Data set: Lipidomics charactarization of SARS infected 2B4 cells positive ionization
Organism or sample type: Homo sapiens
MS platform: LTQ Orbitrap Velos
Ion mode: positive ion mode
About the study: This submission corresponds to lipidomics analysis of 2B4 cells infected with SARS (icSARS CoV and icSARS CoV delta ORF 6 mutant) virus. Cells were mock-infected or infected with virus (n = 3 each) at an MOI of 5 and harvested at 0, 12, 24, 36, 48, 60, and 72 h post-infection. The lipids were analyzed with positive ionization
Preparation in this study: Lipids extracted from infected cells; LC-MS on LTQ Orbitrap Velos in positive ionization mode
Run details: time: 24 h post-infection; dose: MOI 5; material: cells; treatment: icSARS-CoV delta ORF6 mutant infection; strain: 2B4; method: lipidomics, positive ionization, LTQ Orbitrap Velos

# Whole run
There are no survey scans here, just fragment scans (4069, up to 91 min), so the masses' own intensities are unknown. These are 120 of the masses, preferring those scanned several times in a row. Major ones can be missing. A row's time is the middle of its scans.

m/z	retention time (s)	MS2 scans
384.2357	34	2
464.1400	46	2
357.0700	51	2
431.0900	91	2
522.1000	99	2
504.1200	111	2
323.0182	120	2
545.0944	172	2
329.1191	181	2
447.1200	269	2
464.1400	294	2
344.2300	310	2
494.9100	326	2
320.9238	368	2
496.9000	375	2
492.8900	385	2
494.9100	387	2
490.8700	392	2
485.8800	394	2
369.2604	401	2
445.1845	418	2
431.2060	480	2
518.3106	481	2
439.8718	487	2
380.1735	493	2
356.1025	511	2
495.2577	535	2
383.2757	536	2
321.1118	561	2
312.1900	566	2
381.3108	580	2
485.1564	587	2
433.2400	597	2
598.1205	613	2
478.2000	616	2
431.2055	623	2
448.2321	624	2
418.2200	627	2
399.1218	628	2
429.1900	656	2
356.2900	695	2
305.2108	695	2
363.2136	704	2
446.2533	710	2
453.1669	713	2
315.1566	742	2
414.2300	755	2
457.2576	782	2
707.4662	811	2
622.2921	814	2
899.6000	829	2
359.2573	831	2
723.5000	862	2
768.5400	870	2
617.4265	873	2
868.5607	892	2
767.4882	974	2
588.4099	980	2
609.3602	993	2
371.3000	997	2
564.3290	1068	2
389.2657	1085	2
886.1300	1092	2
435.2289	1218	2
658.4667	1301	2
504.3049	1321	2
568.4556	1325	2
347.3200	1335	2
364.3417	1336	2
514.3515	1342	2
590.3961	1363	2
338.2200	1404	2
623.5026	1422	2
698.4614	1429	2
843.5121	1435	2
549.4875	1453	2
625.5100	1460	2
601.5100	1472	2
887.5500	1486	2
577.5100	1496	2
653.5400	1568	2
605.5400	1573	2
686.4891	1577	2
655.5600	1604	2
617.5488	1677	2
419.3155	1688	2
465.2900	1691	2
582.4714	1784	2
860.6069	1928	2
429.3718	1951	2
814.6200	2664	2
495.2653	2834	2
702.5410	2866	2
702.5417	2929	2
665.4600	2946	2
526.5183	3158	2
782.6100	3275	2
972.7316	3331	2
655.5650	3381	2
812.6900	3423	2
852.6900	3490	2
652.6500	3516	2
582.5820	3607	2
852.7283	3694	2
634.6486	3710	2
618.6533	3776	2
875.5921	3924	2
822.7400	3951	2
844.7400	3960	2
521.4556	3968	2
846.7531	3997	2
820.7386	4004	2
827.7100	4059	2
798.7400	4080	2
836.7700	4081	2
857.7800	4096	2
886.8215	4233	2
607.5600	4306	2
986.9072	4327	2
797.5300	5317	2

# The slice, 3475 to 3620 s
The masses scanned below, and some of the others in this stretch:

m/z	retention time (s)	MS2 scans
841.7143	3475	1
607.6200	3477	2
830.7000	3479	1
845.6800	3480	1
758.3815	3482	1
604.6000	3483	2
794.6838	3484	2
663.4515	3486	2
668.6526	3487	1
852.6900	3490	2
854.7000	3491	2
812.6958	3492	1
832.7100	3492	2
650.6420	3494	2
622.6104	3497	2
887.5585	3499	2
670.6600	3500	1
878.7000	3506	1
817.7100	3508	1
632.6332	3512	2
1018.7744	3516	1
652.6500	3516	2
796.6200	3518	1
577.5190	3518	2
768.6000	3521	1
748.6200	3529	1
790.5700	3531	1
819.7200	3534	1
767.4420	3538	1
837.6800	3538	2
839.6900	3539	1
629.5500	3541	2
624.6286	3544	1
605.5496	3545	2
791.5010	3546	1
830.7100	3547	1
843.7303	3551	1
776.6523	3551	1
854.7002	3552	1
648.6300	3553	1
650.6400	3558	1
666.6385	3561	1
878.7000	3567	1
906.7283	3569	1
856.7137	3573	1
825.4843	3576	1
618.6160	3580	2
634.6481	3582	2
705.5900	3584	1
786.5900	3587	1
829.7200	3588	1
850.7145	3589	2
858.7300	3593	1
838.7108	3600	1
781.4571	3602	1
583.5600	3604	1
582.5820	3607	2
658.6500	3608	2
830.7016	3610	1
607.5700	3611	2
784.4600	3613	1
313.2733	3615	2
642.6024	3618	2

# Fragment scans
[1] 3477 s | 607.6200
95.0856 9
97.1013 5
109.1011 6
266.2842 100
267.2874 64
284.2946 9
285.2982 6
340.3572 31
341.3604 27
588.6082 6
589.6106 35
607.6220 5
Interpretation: Losses from the precursor: H2O to 589.6106. Tentative composition C40H80NO2+. The selected precursor is its M+1 isotope peak.

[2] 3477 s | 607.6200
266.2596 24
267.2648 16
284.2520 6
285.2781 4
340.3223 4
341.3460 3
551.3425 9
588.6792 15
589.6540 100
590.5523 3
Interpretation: Tentative composition C40H80NO2+. The selected precursor is its M+1 isotope peak.

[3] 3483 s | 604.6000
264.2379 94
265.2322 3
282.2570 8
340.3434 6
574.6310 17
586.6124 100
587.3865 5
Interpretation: Tentative composition C40H78NO2+. This scan alone may not settle the call. Some main peaks are unassigned, so the spectrum may be mixed.

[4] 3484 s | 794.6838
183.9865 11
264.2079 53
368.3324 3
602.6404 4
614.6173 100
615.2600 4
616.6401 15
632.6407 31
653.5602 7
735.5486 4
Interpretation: Tentative composition C48H92NO7+.

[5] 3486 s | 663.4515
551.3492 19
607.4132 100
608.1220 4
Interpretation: The ion is C42H64O4P+. This scan alone may not settle the call. Some main peaks are unassigned, so the spectrum may be mixed.

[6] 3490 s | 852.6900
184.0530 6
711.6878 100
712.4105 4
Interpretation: A weak lead: HexCer 42:0;O3, C48H95NO9, [M+Na]+. This ion alone may not settle the call.

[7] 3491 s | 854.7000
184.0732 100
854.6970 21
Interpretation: Tentative composition C50H97NO7P+.

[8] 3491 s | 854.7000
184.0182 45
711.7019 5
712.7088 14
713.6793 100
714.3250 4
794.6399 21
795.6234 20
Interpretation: Likely formula C50H96NO7P ([M+H]+, ion C50H97NO7P+). This scan alone may not settle the call.

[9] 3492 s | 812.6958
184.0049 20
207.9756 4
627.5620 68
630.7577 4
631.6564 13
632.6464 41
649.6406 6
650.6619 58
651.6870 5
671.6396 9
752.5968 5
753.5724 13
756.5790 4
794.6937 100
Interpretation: The ion is C48H94NO8+.

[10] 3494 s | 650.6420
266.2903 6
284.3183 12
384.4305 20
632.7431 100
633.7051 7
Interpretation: Reads as inorganic or metal-containing ion.

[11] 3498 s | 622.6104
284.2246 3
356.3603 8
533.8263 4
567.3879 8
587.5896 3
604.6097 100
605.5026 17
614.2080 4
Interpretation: The ion is C40H80NO3+. This scan alone may not settle the call. Some main peaks are unassigned, so the spectrum may be mixed.

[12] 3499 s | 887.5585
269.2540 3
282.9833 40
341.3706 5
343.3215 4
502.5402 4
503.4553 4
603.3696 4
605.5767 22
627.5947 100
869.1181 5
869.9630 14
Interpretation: Likely formula C45H85O13P ([M+Na]+, ion C45H85NaO13P+). Likely class: Glycerophospholipids. This scan alone may not settle the call.

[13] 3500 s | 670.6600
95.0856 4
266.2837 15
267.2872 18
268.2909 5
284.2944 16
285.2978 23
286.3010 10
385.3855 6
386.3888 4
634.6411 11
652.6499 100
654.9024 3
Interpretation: Losses from the precursor: H2O to 652.6499, 2 H2O to 634.6411. Tentative composition C42H86NO4+. The selected precursor is its M+2 isotope peak.

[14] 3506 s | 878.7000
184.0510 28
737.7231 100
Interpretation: Tentative composition C52H97NO7P+. This scan alone may not settle the call.

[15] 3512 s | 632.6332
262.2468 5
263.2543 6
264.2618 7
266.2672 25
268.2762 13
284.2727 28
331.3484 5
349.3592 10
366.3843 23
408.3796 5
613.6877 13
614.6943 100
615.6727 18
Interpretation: The ion is C42H82NO2+. This scan alone may not settle the call.

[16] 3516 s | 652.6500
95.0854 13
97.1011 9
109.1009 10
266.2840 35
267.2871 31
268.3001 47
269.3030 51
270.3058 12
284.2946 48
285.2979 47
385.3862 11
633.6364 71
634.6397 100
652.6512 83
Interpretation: Losses from the precursor: H2O to 634.6397. Tentative composition C42H84NO3+. The selected precursor is its M+2 isotope peak.

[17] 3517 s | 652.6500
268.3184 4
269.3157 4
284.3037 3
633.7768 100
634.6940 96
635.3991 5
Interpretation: Tentative composition C42H84NO3+. The selected precursor is its M+2 isotope peak.

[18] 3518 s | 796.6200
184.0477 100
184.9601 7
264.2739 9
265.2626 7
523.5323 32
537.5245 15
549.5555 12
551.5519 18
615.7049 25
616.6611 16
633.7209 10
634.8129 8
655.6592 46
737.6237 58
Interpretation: Tentative composition C46H87NO7P+.

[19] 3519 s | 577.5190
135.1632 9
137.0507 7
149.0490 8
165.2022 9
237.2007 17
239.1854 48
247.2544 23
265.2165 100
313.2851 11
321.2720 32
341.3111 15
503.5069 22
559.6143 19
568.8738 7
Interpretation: Tentative composition C37H69O4+.

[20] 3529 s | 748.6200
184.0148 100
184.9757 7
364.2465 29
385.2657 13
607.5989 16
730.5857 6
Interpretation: Probably PE O-37:0, C42H86NO7P, as [M+H]+. This scan alone may not settle the call.

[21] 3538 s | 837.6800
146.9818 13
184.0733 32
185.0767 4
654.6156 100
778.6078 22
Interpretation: Losses from the precursor: C3H9N to 778.6078. Fragment formulas: 778.6078 C44H86NNaO6P+, 146.9818 C2H5NaO4P+. Probably SM 42:1;O2, C47H95N2O6P, as [M+Na]+.

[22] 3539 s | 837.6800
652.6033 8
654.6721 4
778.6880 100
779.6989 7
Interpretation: Tentative composition C47H95N2NaO6P+.

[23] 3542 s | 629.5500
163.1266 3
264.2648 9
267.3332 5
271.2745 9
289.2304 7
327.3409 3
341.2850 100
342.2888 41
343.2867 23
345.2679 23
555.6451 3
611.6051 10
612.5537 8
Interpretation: Tentative composition C41H73O4+.

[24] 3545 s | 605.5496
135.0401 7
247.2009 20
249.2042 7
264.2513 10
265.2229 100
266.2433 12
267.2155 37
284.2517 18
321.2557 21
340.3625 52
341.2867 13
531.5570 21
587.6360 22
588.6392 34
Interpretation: Tentative composition C39H73O4+. Some main peaks are unassigned, so the spectrum may be mixed.

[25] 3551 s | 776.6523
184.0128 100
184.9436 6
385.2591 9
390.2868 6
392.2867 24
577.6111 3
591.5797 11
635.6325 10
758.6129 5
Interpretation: Tentative composition C44H91NO7P+. This scan alone may not settle the call.

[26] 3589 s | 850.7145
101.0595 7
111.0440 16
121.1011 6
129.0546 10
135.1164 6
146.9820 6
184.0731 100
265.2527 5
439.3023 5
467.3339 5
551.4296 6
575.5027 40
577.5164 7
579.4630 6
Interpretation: By mass alone: 135.1164 C10H15+, 129.0546 C6H9O3+, 121.1011 C9H13+, 111.0440 C6H7O2+, 101.0595 C5H9O2+.

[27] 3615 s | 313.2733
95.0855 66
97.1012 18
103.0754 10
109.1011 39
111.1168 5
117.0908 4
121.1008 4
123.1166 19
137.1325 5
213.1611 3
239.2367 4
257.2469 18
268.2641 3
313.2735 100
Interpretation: Assigned ions: 123.1166 C9H15+, 109.1011 C8H13+, 97.1012 C7H13+, 95.0855 C7H11+. Probably MG 16:0, C19H38O4, as [M+H-H2O]+.

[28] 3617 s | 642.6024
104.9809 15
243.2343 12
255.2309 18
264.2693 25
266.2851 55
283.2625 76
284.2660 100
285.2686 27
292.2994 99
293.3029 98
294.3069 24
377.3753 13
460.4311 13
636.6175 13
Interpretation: Assigned ions: 292.2994 C20H38N+, 283.2625 C18H35O2+. Tentative composition C39H80NO5+.

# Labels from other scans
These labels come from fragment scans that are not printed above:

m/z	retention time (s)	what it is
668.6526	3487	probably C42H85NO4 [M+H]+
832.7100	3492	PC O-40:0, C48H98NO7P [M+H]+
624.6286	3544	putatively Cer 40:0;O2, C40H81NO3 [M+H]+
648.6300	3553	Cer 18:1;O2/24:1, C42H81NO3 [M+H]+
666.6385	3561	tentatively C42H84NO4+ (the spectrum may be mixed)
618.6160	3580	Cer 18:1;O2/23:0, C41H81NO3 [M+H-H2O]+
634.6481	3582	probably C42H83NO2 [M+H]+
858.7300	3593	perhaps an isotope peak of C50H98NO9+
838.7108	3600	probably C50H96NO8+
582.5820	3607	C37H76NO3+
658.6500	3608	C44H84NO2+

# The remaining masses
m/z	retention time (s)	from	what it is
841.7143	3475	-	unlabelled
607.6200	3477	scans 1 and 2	perhaps an isotope peak of C40H80NO2+
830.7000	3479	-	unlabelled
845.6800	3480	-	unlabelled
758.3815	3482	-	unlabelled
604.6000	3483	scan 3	tentatively C40H78NO2+ (the spectrum may be mixed)
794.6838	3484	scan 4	tentatively C48H92NO7+
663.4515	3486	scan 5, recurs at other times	probably C42H64O4P+ (the spectrum may be mixed) (perhaps background, or a peak's tail)
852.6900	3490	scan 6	tentatively HexCer 42:0;O3, C48H95NO9 [M+Na]+
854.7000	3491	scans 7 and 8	probably C50H96NO7P [M+H]+
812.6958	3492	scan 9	probably C48H94NO8+
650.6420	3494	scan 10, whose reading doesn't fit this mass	unlabelled
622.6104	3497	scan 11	probably C40H80NO3+ (the spectrum may be mixed)
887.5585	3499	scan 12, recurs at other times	probably C45H85O13P [M+Na]+ (perhaps background, or a peak's tail)
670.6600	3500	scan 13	perhaps an isotope peak of C42H86NO4+
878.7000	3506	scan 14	tentatively C52H97NO7P+
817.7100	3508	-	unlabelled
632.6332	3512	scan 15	probably C42H82NO2+
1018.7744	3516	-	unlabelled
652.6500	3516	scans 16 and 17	perhaps an isotope peak of C42H84NO3+
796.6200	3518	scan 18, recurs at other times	tentatively C46H87NO7P+ (perhaps background, or a peak's tail)
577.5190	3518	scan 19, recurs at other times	tentatively C37H69O4+ (perhaps background, or a peak's tail)
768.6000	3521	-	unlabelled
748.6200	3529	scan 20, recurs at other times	likely PE O-37:0, C42H86NO7P [M+H]+ (perhaps background, or a peak's tail)
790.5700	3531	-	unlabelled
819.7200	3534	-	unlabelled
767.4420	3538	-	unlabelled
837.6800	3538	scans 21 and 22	likely SM 42:1;O2, C47H95N2O6P [M+Na]+
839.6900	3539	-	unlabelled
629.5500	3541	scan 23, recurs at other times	tentatively C41H73O4+ (perhaps background, or a peak's tail)
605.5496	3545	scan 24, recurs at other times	tentatively C39H73O4+ (the spectrum may be mixed) (perhaps background, or a peak's tail)
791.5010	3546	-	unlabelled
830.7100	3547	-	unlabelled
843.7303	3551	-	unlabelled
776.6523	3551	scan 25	tentatively C44H91NO7P+
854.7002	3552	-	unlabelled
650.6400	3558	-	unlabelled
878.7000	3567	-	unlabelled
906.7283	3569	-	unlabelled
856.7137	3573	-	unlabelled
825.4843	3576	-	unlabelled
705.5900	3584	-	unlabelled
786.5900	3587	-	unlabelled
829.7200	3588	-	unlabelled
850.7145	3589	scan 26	unlabelled
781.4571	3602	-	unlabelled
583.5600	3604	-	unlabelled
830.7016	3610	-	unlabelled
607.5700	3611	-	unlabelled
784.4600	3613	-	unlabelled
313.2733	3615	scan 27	likely MG 16:0, C19H38O4 [M+H-H2O]+
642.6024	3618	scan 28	tentatively C39H80NO5+